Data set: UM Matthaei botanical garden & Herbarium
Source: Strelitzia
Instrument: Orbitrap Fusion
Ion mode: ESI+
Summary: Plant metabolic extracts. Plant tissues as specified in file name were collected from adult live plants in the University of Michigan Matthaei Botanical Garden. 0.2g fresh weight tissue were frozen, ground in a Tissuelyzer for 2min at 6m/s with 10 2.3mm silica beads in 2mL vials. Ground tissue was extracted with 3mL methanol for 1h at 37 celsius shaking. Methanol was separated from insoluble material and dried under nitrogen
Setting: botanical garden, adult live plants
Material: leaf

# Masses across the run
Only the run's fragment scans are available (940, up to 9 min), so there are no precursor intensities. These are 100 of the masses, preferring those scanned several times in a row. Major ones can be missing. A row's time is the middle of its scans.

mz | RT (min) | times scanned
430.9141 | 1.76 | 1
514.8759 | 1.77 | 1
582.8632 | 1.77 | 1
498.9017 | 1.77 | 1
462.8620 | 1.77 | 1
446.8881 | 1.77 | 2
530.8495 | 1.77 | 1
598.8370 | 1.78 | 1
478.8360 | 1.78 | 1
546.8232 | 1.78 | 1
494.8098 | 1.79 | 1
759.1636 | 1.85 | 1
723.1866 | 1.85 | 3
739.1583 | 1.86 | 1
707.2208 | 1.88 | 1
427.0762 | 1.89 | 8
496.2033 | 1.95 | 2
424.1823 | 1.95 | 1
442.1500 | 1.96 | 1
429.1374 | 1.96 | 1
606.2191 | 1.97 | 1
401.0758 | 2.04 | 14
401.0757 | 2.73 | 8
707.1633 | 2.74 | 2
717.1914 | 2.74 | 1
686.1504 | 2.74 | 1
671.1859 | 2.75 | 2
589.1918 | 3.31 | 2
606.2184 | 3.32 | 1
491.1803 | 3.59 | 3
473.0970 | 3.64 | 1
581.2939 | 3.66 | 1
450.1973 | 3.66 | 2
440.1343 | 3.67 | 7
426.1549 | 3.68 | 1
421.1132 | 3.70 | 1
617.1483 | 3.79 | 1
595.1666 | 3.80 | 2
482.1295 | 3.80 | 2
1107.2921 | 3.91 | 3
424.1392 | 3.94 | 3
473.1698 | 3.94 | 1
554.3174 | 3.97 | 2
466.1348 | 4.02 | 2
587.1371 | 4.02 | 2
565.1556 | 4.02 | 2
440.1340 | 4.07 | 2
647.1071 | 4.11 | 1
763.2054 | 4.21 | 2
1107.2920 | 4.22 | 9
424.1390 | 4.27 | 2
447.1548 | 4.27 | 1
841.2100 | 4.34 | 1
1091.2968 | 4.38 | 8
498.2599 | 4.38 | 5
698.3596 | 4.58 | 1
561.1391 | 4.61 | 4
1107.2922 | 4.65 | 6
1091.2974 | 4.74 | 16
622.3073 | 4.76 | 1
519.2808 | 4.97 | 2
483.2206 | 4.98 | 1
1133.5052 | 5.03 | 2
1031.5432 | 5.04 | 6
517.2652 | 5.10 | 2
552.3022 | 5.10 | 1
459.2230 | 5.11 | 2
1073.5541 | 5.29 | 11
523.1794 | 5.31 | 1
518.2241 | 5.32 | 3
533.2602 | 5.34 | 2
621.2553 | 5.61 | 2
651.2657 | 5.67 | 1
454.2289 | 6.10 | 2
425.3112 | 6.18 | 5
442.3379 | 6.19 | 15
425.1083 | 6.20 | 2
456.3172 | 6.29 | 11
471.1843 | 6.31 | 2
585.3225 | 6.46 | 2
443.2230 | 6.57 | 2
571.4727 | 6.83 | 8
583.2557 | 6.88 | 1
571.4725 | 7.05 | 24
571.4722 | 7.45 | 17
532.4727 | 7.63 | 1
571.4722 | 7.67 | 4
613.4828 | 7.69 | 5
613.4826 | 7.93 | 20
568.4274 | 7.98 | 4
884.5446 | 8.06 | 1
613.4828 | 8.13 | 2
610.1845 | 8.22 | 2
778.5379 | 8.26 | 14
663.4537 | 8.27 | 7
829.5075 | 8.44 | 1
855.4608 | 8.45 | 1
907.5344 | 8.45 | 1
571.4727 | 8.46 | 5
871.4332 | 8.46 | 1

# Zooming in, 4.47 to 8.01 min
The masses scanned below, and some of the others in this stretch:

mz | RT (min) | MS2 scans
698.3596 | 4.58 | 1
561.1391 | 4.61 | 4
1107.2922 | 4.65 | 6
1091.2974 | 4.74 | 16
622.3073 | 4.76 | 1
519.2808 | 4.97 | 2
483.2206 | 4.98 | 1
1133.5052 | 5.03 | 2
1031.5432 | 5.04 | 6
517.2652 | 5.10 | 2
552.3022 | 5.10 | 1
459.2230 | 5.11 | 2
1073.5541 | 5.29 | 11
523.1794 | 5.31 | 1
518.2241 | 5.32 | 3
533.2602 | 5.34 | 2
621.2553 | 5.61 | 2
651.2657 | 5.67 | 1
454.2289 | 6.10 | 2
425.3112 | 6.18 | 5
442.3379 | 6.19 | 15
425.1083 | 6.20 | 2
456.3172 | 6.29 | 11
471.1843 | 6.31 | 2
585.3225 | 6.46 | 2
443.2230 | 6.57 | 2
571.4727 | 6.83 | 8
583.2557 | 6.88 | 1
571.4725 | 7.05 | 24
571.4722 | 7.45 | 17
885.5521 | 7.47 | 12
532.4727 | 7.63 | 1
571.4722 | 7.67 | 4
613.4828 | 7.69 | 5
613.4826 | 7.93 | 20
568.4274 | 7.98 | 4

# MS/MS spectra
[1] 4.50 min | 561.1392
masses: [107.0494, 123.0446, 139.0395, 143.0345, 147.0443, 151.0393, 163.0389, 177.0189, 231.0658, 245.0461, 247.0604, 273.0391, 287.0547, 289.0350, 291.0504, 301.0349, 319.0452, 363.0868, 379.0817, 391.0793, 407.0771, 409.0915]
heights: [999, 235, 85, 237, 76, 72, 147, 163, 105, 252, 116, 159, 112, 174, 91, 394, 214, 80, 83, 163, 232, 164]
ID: Likely formula C30H24O11 ([M+H]+, ion C30H25O11+).
Peak formulas, by exact mass: 409.0915 C22H17O8+ loss of C8H8O3; 407.0771 C22H15O8+ loss of C8H10O3; 379.0817 C21H15O7+ loss of C9H10O4; 363.0868 C21H15O6+ loss of C9H10O5; 319.0452 C15H11O8+; 301.0349 C15H9O7+; 291.0504 C14H11O7+; 289.0350 C14H9O7+; 287.0547 C15H11O6+; 273.0391 C14H9O6+; 247.0604 C13H11O5+; 231.0658 C13H11O4+; 177.0189 C9H5O4+; 163.0389 C9H7O3+; 151.0393 C8H7O3+; 147.0443 C9H7O2+; 143.0345 C6H7O4+; 139.0395 C7H7O3+; 123.0446 C7H7O2+; 107.0494 C7H7O+

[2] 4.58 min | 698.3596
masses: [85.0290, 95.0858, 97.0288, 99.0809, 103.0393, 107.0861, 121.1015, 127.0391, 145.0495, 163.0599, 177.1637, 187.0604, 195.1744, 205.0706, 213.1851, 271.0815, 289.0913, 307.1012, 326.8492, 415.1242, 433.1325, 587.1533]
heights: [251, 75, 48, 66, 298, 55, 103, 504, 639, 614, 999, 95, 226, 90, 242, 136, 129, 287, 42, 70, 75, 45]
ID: Likely formula C31H52O16 ([M+NH4]+, ion C31H56NO16+).
Peak formulas, by exact mass: 307.1012 C12H19O9+; 289.0913 C12H17O8+; 271.0815 C12H15O7+; 213.1851 C13H25O2+; 205.0706 C8H13O6+; 195.1744 C13H23O+; 187.0604 C8H11O5+; 177.1637 C13H21+; 163.0599 C6H11O5+; 145.0495 C6H9O4+; 127.0391 C6H7O3+; 121.1015 C9H13+; 107.0861 C8H11+; 103.0393 C4H7O3+; 99.0809 C6H11O+; 97.0288 C5H5O2+; 95.0858 C7H11+; 85.0290 C4H5O2+

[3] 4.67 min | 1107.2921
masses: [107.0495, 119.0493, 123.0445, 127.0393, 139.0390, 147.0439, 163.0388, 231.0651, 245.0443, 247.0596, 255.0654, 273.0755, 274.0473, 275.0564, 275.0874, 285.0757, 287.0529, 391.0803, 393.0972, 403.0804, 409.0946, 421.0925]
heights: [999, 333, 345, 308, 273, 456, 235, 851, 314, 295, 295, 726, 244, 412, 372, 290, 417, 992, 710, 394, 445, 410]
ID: Ion formula probably C60H51O21+.
Peak formulas, by exact mass: 421.0925 C23H17O8+; 403.0804 C23H15O7+; 393.0972 C22H17O7+; 391.0803 C22H15O7+; 285.0757 C16H13O5+; 275.0564 C14H11O6+; 274.0473 C14H10O6+•; 273.0755 C15H13O5+; 255.0654 C15H11O4+; 247.0596 C13H11O5+; 245.0443 C13H9O5+; 231.0651 C13H11O4+; 163.0388 C9H7O3+; 147.0439 C9H7O2+; 139.0390 C7H7O3+; 127.0393 C6H7O3+; 123.0445 C7H7O2+; 119.0493 C8H7O+; 107.0495 C7H7O+

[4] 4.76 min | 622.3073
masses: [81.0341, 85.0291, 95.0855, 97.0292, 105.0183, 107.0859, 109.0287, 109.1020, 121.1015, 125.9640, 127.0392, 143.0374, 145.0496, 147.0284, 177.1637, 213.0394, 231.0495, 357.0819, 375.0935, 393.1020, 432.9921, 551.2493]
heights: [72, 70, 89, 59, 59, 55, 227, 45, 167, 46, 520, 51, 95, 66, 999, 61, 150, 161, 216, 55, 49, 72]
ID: Fragments with one fitting formula: 127.0392 C6H7O3+, 121.1015 C9H13+, 109.0287 C6H5O2+, 107.0859 C8H11+, 105.0183 C3H5O4+, 97.0292 C5H5O2+, 95.0855 C7H11+, 85.0291 C4H5O2+, 81.0341 C5H5O+.

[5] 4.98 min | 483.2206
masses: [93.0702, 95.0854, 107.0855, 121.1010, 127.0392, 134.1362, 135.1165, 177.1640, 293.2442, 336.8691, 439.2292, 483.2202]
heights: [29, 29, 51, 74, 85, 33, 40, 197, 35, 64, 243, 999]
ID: Ion formula probably C24H35O10+. A better scan would help confirm this.
Peak formulas, by exact mass: 483.2202 C24H35O10+ (precursor); 177.1640 C13H21+; 135.1165 C10H15+; 127.0392 C6H7O3+; 121.1010 C9H13+; 107.0855 C8H11+; 95.0854 C7H11+; 93.0702 C7H9+

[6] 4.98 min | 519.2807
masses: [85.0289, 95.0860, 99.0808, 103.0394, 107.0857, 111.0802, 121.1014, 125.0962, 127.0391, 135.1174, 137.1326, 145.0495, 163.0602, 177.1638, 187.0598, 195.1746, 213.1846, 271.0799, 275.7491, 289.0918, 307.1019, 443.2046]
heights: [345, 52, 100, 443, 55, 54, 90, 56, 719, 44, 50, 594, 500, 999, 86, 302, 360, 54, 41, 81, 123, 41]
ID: Likely formula C25H42O11 ([M+H]+, ion C25H43O11+).
Peak formulas, by exact mass: 307.1019 C12H19O9+; 289.0918 C12H17O8+; 213.1846 C13H25O2+; 195.1746 C13H23O+; 187.0598 C8H11O5+; 177.1638 C13H21+; 163.0602 C6H11O5+; 145.0495 C6H9O4+; 137.1326 C10H17+; 135.1174 C10H15+; 127.0391 C6H7O3+; 125.0962 C8H13O+; 121.1014 C9H13+; 111.0802 C7H11O+; 107.0857 C8H11+; 103.0394 C4H7O3+; 99.0808 C6H11O+; 95.0860 C7H11+; 85.0289 C4H5O2+

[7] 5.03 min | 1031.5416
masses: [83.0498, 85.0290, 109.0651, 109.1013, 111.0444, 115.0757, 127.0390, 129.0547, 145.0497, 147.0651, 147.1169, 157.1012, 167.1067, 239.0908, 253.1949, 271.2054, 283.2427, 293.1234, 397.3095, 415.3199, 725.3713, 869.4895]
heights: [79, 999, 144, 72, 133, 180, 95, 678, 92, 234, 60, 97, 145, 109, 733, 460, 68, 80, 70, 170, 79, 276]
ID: Ion formula C51H83O21+; adduct and structure open. Class: Steroids and steroid derivatives.
Peak formulas, by exact mass: 869.4895 C45H73O16+ loss of C6H10O5; 725.3713 C37H57O14+; 415.3199 C27H43O3+; 397.3095 C27H41O2+; 293.1234 C12H21O8+; 283.2427 C21H31+; 271.2054 C19H27O+; 253.1949 C19H25+; 239.0908 C12H15O5+; 167.1067 C10H15O2+; 157.1012 C12H13+; 147.1169 C11H15+; 147.0651 C6H11O4+; 145.0497 C6H9O4+; 129.0547 C6H9O3+; 127.0390 C6H7O3+; 115.0757 C6H11O2+; 111.0444 C6H7O2+; 109.1013 C8H13+; 109.0651 C7H9O+; 85.0290 C4H5O2+; 83.0498 C5H7O+
Structure candidates, most likely first: 29% Protodioscin, CC(CCC1(O)OC2CC3C4CC=C5CC(OC6OC(CO)C(OC7OC(C)C(O)C(O)C7O)C(O)C6OC6OC(C)C(O)C(O)C6O)CCC5(C)C4CCC3(C)C2C1C)COC1OC(CO)C(O)C(O)C1O as [M+H-H2O]+; 6% Pseudoprotodioscin, CC1=C(CCC(C)COC2OC(CO)C(O)C(O)C2O)OC2CC3C4CC=C5CC(OC6OC(CO)C(OC7OC(C)C(O)C(O)C7O)C(O)C6OC6OC(C)C(O)C(O)C6O)CCC5(C)C4CCC3(C)C12 as [M+H]+; 4% CC(CCC1(O)OC2CC3C4CC=C5CC(OC6OC(CO)C(O)C(OC7OC(C)C(O)C(O)C7O)C6OC6OC(C)C(O)C(O)C6O)CCC5(C)C4CCC3(C)C2C1C)COC1OC(CO)C(O)C(O)C1O as [M+H-H2O]+; 61% not listed

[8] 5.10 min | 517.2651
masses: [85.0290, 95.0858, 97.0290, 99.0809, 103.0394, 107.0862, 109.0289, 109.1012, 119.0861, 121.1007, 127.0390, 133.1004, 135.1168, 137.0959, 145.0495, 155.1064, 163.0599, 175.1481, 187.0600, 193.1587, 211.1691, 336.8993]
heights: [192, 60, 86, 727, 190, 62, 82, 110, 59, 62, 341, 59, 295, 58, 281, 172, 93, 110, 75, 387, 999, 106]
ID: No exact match. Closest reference: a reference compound, CC1CCC2(O1)C(C)(C)CC(OC1OC(COC3OCC(O)(CO)C3O)C(O)C(O)C1O)CC2(C)O ([M+H-H2O]+ 505.2643), shifted by +12.0000 (+C). 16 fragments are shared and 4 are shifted. Ion formula C25H41O11+. Treat the relationship as a lead only.
Peak formulas, by exact mass: 211.1691 C13H23O2+; 193.1587 C13H21O+; 175.1481 C13H19+; 155.1064 C9H15O2+; 145.0495 C6H9O4+; 137.0959 C9H13O+; 135.1168 C10H15+; 133.1004 C10H13+; 127.0390 C6H7O3+; 121.1007 C9H13+; 119.0861 C9H11+; 109.1012 C8H13+; 109.0289 C6H5O2+; 107.0862 C8H11+; 99.0809 C6H11O+; 97.0290 C5H5O2+; 95.0858 C7H11+; 85.0290 C4H5O2+

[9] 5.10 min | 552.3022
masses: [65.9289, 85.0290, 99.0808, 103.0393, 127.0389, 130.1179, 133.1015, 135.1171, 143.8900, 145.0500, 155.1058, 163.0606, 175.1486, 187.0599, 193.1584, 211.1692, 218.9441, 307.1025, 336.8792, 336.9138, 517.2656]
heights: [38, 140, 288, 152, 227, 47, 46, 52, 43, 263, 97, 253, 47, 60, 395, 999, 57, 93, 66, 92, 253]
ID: Likely formula C25H42O12 ([M+NH4]+, ion C25H46NO12+).
Peak formulas, by exact mass: 517.2656 C25H41O11+ loss of H2O + NH3; 307.1025 C12H19O9+; 211.1692 C13H23O2+; 193.1584 C13H21O+; 187.0599 C8H11O5+; 175.1486 C13H19+; 163.0606 C6H11O5+; 145.0500 C6H9O4+; 135.1171 C10H15+; 133.1015 C10H13+; 127.0389 C6H7O3+; 103.0393 C4H7O3+; 99.0808 C6H11O+; 85.0290 C4H5O2+

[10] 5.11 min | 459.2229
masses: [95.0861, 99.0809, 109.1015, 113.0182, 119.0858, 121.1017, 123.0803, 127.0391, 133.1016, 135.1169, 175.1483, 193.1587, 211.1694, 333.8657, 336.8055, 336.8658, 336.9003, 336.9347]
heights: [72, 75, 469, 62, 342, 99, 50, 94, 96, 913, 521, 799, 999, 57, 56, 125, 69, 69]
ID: Tentatively CC1=CC(=O)CC(C)(C)C1CCC(C)OC1OC(COC(=O)CC(=O)O)C(O)C(O)C1O or a related isomer (C22H34O10, [M+H]+). Class: Fatty Acyls.
Peak formulas, by exact mass: 211.1694 C13H23O2+; 193.1587 C13H21O+; 175.1483 C13H19+; 135.1169 C10H15+; 133.1016 C10H13+; 127.0391 C6H7O3+; 123.0803 C8H11O+; 121.1017 C9H13+; 119.0858 C9H11+; 109.1015 C8H13+; 99.0809 C6H11O+; 95.0861 C7H11+

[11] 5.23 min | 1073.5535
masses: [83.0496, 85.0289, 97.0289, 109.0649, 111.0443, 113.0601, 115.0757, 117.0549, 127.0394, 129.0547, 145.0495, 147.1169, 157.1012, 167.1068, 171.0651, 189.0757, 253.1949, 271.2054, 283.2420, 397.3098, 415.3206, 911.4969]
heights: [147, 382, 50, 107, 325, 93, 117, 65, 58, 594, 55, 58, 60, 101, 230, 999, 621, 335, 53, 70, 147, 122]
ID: Level 3: related to the [M+H-H2O]+ ion of Protodioscin, CC(CCC1(O)OC2CC3C4CC=C5CC(OC6OC(CO)C(OC7OC(C)C(O)C(O)C7O)C(O)C6OC6OC(C)C(O)C(O)C6O)CCC5(C)C4CCC3(C)C2C1C)COC1OC(CO)C(O)C(O)C1O, with +C2H2O (+42.0106 Da). 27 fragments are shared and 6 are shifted. Ion formula C53H85O22+. Treat the relationship as a lead only.
Peak formulas, by exact mass: 911.4969 C47H75O17+ loss of C6H10O5; 415.3206 C27H43O3+; 397.3098 C27H41O2+; 283.2420 C21H31+; 271.2054 C19H27O+; 253.1949 C19H25+; 189.0757 C8H13O5+; 171.0651 C8H11O4+; 167.1068 C10H15O2+; 157.1012 C12H13+; 147.1169 C11H15+; 145.0495 C6H9O4+; 129.0547 C6H9O3+; 127.0394 C6H7O3+; 117.0549 C5H9O3+; 115.0757 C6H11O2+; 113.0601 C6H9O2+; 111.0443 C6H7O2+; 109.0649 C7H9O+; 97.0289 C5H5O2+; 85.0289 C4H5O2+; 83.0496 C5H7O+

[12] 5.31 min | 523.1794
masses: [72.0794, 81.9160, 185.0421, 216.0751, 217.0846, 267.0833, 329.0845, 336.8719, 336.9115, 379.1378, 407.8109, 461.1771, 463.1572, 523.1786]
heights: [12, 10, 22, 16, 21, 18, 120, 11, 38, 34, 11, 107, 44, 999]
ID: Likely formula C23H32O12 ([M+Na]+, ion C23H32NaO12+). Class: Saccharolipids.
Peak formulas, by exact mass: 523.1786 C23H32NaO12+ (precursor); 463.1572 C21H28NaO10+ loss of C2H4O2; 461.1771 C22H30NaO9+ loss of CH2O3; 329.0845 C12H18NaO9+ loss of C11H14O3; 267.0833 C11H16NaO6+; 217.0846 C11H14NaO3+; 216.0751 C11H13NaO3+•; 185.0421 C6H10NaO5+
Structure candidates for C23H32O12 [M+Na]+, most likely first: 17% CC=Cc1cc(OC)c(OC2OC(COC(=O)CC(C)(O)CC(=O)O)C(O)C(O)C2O)c(OC)c1 (in silico); 83% not listed

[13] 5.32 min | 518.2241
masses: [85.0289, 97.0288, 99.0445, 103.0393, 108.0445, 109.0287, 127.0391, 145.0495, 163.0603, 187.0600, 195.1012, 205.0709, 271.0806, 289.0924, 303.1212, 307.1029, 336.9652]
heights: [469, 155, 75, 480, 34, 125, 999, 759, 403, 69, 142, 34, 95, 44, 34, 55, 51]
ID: Appears at about the same time as scan 12, and together they fit one molecule, C23H32O12, as [M+Na]+ there and [M+NH4]+ here. So this ion is probably C23H36NO12+.
Peak formulas, by exact mass: 289.0924 C12H17O8+; 271.0806 C12H15O7+; 205.0709 C8H13O6+; 187.0600 C8H11O5+; 163.0603 C6H11O5+; 145.0495 C6H9O4+; 127.0391 C6H7O3+; 109.0287 C6H5O2+; 103.0393 C4H7O3+; 99.0445 C5H7O2+; 97.0288 C5H5O2+; 85.0289 C4H5O2+

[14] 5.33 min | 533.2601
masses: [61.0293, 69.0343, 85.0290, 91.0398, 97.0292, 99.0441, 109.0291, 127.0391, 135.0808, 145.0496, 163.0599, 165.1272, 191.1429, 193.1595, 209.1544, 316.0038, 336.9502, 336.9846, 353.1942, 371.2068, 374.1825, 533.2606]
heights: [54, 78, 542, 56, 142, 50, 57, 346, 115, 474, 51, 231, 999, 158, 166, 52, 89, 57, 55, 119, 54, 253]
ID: Ion formula C25H41O12+; adduct and structure open.
Peak formulas, by exact mass: 533.2606 C25H41O12+ (precursor); 371.2068 C19H31O7+ loss of C6H10O5; 209.1544 C13H21O2+; 193.1595 C13H21O+; 191.1429 C13H19O+; 165.1272 C11H17O+; 163.0599 C6H11O5+; 145.0496 C6H9O4+; 135.0808 C9H11O+; 127.0391 C6H7O3+; 109.0291 C6H5O2+; 99.0441 C5H7O2+; 97.0292 C5H5O2+; 91.0398 C3H7O3+; 85.0290 C4H5O2+; 69.0343 C4H5O+; 61.0293 C2H5O2+

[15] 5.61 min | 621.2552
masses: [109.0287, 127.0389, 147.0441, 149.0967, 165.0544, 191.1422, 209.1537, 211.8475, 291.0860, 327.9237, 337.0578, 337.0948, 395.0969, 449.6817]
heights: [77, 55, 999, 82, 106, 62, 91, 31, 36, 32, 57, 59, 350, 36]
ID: Ion formula C31H41O13+; adduct and structure open.
Peak formulas, by exact mass: 395.0969 C18H19O10+; 209.1537 C13H21O2+; 165.0544 C9H9O3+; 149.0967 C10H13O+; 147.0441 C9H7O2+; 127.0389 C6H7O3+; 109.0287 C6H5O2+

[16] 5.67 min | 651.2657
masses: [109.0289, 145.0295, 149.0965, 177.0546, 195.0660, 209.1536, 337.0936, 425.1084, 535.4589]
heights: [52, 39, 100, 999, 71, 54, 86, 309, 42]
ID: Tentative formulas, best first: C32H43O14+ 0.86. The first would be C32H42O14 as [M+H]+. Under C32H43O14+: fragment formulas: 425.1084 C19H21O11+, 337.0936 C16H17O8+, 209.1536 C13H21O2+, 195.0660 C10H11O4+, 177.0546 C10H9O3+, 149.0965 C10H13O+, 109.0289 C6H5O2+.

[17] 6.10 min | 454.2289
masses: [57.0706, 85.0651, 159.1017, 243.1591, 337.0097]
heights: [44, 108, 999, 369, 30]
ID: Likely formula C19H32O11 ([M+NH4]+, ion C19H36NO11+).
Peak formulas, by exact mass: 243.1591 C13H23O4+; 159.1017 C8H15O3+; 85.0651 C5H9O+; 57.0706 C4H9+

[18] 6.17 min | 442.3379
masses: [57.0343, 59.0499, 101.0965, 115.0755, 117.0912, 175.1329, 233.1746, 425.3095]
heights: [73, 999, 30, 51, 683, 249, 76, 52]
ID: Likely PPG (7), CC(O)COC(C)COC(C)COC(C)COC(C)COC(C)COC(C)CO (C21H44O8, [M+NH4]+). Class: Organooxygen compounds.
Peak formulas, by exact mass: 425.3095 C21H45O8+ loss of NH3; 233.1746 C12H25O4+; 175.1329 C9H19O3+; 117.0912 C6H13O2+; 115.0755 C6H11O2+; 59.0499 C3H7O+; 57.0343 C3H5O+
Structure candidates for C21H44O8 [M+NH4]+, most likely first: 86% PPG (7), CC(O)COC(C)COC(C)COC(C)COC(C)COC(C)COC(C)CO; 3% CC(O)COCC(C)OCC(C)OCC(C)OCC(C)OCC(C)OCC(C)O; 11% not listed

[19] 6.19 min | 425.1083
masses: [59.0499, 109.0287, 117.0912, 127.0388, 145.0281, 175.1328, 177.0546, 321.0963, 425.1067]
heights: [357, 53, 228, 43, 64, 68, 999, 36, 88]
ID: Ion formula C19H21O11+; adduct and structure open.
Peak formulas, by exact mass: 425.1067 C19H21O11+ (precursor); 177.0546 C10H9O3+; 145.0281 C9H5O2+; 127.0388 C6H7O3+; 117.0912 C6H13O2+; 109.0287 C6H5O2+; 59.0499 C3H7O+

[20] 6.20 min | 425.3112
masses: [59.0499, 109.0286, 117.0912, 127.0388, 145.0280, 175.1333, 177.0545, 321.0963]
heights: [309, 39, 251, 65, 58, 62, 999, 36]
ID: Comes out with scan 18, and the two masses fit one molecule, C21H44O8, as [M+NH4]+ there and [M+H]+ here. Likely PPG (7), CC(O)COC(C)COC(C)COC(C)COC(C)COC(C)COC(C)CO (C21H44O8, [M+H]+).

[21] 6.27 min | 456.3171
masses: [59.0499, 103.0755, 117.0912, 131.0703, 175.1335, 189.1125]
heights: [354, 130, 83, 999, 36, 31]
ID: Likely formula C21H42O9 ([M+NH4]+, ion C21H46NO9+). Class: Organooxygen compounds.
Peak formulas, by exact mass: 131.0703 C6H11O3+; 117.0912 C6H13O2+; 103.0755 C5H11O2+; 59.0499 C3H7O+
Structure candidates for C21H42O9 [M+NH4]+, most likely first: 15% CC(O)COC(C)COC(C)COC(C)COC(C)COC(C)COC(C)C(=O)O (in silico); 5% CC(O)COC(C)COC(C)COC(C)COC(C)COC(C)COCCC(=O)O; 80% not listed

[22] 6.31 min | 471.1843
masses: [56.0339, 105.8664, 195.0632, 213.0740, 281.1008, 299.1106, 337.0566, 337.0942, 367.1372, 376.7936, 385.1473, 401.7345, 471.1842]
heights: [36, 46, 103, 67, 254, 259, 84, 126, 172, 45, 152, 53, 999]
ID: Likely CC(O)CC(=O)OC(C)CC(=O)OC(C)CC(=O)OC(C)CC(=O)OC(C)CC(=O)O (C20H32O11, [M+Na]+). Class: Carboxylic acids and derivatives.
Peak formulas, by exact mass: 471.1842 C20H32NaO11+ (precursor); 385.1473 C16H26NaO9+ loss of C4H6O2; 299.1106 C12H20NaO7+ loss of C8H12O4; 213.0740 C8H14NaO5+; 195.0632 C8H12NaO4+
Structure candidates for C20H32O11 [M+Na]+, most likely first: 76% CC(O)CC(=O)OC(C)CC(=O)OC(C)CC(=O)OC(C)CC(=O)OC(C)CC(=O)O; 24% not listed

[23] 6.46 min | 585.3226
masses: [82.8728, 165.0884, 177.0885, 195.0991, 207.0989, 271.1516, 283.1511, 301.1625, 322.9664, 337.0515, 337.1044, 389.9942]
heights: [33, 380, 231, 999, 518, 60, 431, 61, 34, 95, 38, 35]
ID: Tentative formulas, best first: C28H50NaO11+ 0.09.

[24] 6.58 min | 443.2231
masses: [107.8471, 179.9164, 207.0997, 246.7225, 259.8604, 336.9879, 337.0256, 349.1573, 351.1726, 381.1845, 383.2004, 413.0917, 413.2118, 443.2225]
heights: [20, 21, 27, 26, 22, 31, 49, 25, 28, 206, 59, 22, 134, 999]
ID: Ion formula probably C16H32N6NaO7+.
Peak formulas, by exact mass: 443.2225 C16H32N6NaO7+ (precursor); 413.2118 C15H30N6NaO6+ loss of CH2O; 383.2004 C14H28N6NaO5+ loss of C2H4O2; 381.1845 C14H26N6NaO5+ loss of C2H6O2

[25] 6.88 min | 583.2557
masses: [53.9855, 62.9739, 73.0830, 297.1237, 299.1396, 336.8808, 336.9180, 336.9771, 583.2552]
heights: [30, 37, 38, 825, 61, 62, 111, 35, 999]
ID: Ion formula probably C33H35N4O6+.
Peak formulas, by exact mass: 583.2552 C33H35N4O6+ (precursor); 299.1396 C17H19N2O3+; 297.1237 C17H17N2O3+
Structure candidates for C33H34N4O6 [M+H]+, most likely first: 24% C=CC1=C(C)C(=O)NC1=Cc1[nH]c(Cc2[nH]c3c(c2CCC(=O)O)C(C)C2=C(C=C)C(=O)NC2=C3)c(CCC(=O)O)c1C; 4% COc1cn2c(c(Cc3c4n(cc(OC)c3=O)-c3c(ccnc3CC(C)C)C4O)c1=O)C(=O)c1ccnc(CC(C)C)c1-2 (in silico); 72% not listed

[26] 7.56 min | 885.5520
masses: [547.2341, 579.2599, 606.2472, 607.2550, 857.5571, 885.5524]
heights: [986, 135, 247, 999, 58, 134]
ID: Tentatively Pheophytin-b, C=Cc1c(C)c2cc3nc(c4c5[nH]c(cc6nc(cc1[nH]2)C(C=O)=C6CC)c(C)c5C(=O)C4C(=O)OC)C(CCC(=O)OCC=C(C)CCCC(C)CCCC(C)CCCC(C)C)C3C or a related isomer (C55H72N4O6, [M+H]+).
Peak formulas, by exact mass: 885.5524 C55H73N4O6+ (precursor); 857.5571 C54H73N4O5+ loss of CO; 607.2550 C35H35N4O6+; 606.2472 C35H34N4O6+•; 579.2599 C34H35N4O5+; 547.2341 C33H31N4O4+

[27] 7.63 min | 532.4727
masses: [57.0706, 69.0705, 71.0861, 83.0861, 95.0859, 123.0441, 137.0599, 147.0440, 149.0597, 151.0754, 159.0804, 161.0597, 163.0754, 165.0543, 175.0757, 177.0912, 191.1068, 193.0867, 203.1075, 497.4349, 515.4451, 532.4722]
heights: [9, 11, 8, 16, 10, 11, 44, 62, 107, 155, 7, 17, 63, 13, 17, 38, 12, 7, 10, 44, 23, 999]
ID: Ion formula probably C34H62NO3+.
Peak formulas, by exact mass: 532.4722 C34H62NO3+ (precursor); 515.4451 C34H59O3+ loss of NH3; 497.4349 C34H57O2+ loss of H2O + NH3; 203.1075 C13H15O2+; 193.0867 C11H13O3+; 191.1068 C12H15O2+; 177.0912 C11H13O2+; 175.0757 C11H11O2+; 165.0543 C9H9O3+; 163.0754 C10H11O2+; 161.0597 C10H9O2+; 159.0804 C11H11O+; 151.0754 C9H11O2+; 149.0597 C9H9O2+; 147.0440 C9H7O2+; 137.0599 C8H9O2+; 123.0441 C7H7O2+; 95.0859 C7H11+; 83.0861 C6H11+; 71.0861 C5H11+; 69.0705 C5H9+; 57.0706 C4H9+

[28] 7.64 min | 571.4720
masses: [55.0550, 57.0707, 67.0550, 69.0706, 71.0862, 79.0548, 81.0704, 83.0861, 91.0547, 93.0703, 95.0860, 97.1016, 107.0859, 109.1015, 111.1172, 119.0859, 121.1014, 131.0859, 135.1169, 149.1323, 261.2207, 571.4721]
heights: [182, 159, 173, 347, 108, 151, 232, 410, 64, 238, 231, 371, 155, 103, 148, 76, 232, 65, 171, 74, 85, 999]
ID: Ion formula C37H63O4+; adduct and structure open. Class: Glycerolipids.
Peak formulas, by exact mass: 571.4721 C37H63O4+ (precursor); 261.2207 C18H29O+; 149.1323 C11H17+; 135.1169 C10H15+; 131.0859 C10H11+; 121.1014 C9H13+; 119.0859 C9H11+; 111.1172 C8H15+; 109.1015 C8H13+; 107.0859 C8H11+; 97.1016 C7H13+; 95.0860 C7H11+; 93.0703 C7H9+; 91.0547 C7H7+; 83.0861 C6H11+; 81.0704 C6H9+; 79.0548 C6H7+; 71.0862 C5H11+; 69.0706 C5H9+; 67.0550 C5H7+; 57.0707 C4H9+; 55.0550 C4H7+

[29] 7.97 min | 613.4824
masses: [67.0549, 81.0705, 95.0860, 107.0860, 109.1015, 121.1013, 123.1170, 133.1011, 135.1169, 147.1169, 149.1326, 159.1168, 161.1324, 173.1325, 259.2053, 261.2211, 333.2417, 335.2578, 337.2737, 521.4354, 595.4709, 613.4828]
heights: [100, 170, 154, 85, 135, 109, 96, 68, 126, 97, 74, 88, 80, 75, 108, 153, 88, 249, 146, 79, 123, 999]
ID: Likely formula C39H64O5 ([M+H]+, ion C39H65O5+). Class: Glycerolipids.
Peak formulas, by exact mass: 613.4828 C39H65O5+ (precursor); 595.4709 C39H63O4+ loss of H2O; 521.4354 C36H57O2+ loss of C3H8O3; 337.2737 C21H37O3+; 335.2578 C21H35O3+; 333.2417 C21H33O3+; 261.2211 C18H29O+; 259.2053 C18H27O+; 173.1325 C13H17+; 161.1324 C12H17+; 159.1168 C12H15+; 149.1326 C11H17+; 147.1169 C11H15+; 135.1169 C10H15+; 133.1011 C10H13+; 123.1170 C9H15+; 121.1013 C9H13+; 109.1015 C8H13+; 107.0860 C8H11+; 95.0860 C7H11+; 81.0705 C6H9+; 67.0549 C5H7+

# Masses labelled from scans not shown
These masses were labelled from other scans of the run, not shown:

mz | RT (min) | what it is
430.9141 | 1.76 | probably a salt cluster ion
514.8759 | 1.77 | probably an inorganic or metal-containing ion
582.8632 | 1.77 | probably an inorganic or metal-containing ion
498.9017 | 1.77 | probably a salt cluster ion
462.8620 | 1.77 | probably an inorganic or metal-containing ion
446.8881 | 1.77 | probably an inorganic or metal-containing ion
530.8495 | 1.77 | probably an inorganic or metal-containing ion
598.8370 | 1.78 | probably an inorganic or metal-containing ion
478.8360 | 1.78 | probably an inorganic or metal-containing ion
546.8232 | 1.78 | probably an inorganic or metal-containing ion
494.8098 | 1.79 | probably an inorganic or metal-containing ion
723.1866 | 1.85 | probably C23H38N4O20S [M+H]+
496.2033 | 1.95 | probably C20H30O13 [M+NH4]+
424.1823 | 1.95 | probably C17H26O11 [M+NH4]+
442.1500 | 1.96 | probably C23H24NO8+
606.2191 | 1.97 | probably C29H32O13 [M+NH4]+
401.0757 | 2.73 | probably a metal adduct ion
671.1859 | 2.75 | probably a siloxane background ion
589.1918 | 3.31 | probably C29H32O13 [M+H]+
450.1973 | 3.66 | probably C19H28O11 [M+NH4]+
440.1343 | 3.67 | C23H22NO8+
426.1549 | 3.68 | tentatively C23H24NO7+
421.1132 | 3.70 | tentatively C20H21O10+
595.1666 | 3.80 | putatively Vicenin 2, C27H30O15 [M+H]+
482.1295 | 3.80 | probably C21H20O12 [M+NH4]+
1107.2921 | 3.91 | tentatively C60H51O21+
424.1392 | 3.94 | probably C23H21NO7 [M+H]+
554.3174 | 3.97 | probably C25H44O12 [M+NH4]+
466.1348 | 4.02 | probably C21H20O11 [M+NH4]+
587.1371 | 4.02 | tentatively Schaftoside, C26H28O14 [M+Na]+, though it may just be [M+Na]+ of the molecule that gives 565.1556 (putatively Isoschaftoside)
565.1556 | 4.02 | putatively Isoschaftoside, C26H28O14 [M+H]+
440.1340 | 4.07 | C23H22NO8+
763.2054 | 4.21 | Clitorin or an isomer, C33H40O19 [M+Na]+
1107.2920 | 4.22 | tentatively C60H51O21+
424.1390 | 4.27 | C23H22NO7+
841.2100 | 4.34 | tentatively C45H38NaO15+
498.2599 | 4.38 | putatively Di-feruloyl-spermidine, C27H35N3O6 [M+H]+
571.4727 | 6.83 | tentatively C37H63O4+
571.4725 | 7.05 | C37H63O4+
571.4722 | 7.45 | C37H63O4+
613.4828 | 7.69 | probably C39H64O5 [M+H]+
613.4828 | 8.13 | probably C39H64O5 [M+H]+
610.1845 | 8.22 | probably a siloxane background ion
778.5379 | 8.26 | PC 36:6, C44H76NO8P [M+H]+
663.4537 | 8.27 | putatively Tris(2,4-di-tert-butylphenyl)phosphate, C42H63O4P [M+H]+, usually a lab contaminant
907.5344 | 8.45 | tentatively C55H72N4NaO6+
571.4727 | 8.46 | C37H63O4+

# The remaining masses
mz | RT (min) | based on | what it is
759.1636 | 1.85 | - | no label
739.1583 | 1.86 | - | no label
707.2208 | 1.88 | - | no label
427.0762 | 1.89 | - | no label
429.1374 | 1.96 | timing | probably [M+Na]+ of the molecule that gives 424.1823 (C17H26O11)
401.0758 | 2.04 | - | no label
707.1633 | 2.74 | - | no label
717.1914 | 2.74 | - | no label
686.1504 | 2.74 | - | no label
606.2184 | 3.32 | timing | probably [M+NH4]+ of the molecule that gives 589.1918 (C29H32O13)
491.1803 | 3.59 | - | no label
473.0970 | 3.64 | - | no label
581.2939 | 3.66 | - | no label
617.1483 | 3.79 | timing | probably [M+Na]+ of the molecule that gives 595.1666 (putatively Vicenin 2)
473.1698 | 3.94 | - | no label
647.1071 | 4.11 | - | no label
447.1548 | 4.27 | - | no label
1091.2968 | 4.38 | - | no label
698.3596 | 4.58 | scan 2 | probably C31H52O16 [M+NH4]+
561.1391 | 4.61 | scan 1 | probably C30H24O11 [M+H]+
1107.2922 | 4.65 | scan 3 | tentatively C60H51O21+
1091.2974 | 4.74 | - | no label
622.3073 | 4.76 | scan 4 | no label
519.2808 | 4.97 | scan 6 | probably C25H42O11 [M+H]+
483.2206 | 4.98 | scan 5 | tentatively C24H35O10+
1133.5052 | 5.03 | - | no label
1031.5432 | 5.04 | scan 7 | C51H83O21+
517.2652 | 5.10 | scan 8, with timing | probably [M+H-H2O]+ of the molecule that gives 552.3022 (C25H42O12)
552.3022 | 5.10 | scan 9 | probably C25H42O12 [M+NH4]+
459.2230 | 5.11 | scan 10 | tentatively CC1=CC(=O)CC(C)(C)C1CCC(C)OC1OC(COC(=O)CC(=O)O)C(O)C(O)C1O or an isomer, C22H34O10 [M+H]+
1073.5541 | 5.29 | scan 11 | C53H85O22+
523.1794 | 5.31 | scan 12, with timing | probably [M+Na]+ of the molecule that gives 518.2241 (C23H32O12)
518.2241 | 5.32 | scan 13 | probably C23H32O12 [M+NH4]+
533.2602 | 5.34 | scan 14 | C25H41O12+
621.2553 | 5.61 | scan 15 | C31H41O13+
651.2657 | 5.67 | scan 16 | no label
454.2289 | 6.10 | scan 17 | probably C19H32O11 [M+NH4]+
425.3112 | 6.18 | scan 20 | likely PPG (7), C21H44O8 [M+H]+, usually a lab contaminant
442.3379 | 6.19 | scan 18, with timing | probably [M+NH4]+ of the molecule that gives 425.3112 (likely PPG (7)), usually a lab contaminant
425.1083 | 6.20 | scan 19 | C19H21O11+
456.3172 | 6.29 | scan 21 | probably C21H42O9 [M+NH4]+
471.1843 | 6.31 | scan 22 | likely CC(O)CC(=O)OC(C)CC(=O)OC(C)CC(=O)OC(C)CC(=O)OC(C)CC(=O)O, C20H32O11 [M+Na]+
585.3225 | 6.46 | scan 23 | no label
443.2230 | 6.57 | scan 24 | tentatively C16H32N6NaO7+
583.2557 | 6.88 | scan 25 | tentatively C33H35N4O6+
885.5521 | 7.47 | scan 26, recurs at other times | tentatively Pheophytin-b or an isomer, C55H72N4O6 [M+H]+ (perhaps background, or a peak's tail)
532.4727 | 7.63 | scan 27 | tentatively C34H62NO3+
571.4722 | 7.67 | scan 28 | C37H63O4+
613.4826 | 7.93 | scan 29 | probably C39H64O5 [M+H]+
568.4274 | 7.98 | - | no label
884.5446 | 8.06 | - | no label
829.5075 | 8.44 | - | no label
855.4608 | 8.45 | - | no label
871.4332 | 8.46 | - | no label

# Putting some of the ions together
- At 1.95 min, 2 masses probably come from one molecule, C17H26O11: 424.1823 [M+NH4]+ and 429.1374 [M+Na]+.
- At 3.31 min, 2 masses probably come from one molecule, C29H32O13: 589.1918 [M+H]+ and 606.2184 [M+NH4]+.
- At 3.80 min, 2 masses probably come from one molecule, putatively Vicenin 2 (C27H30O15): 595.1666 [M+H]+ and 617.1483 [M+Na]+.
- At 5.10 min, 2 masses probably come from one molecule, C25H42O12: 552.3022 [M+NH4]+ and 517.2652 [M+H-H2O]+.
- At 5.32 min, 2 masses probably come from one molecule, C23H32O12: 518.2241 [M+NH4]+ and 523.1794 [M+Na]+.
- At 6.18 min, 2 masses probably come from one molecule, likely PPG (7) (C21H44O8), usually a lab contaminant: 425.3112 [M+H]+ and 442.3379 [M+NH4]+.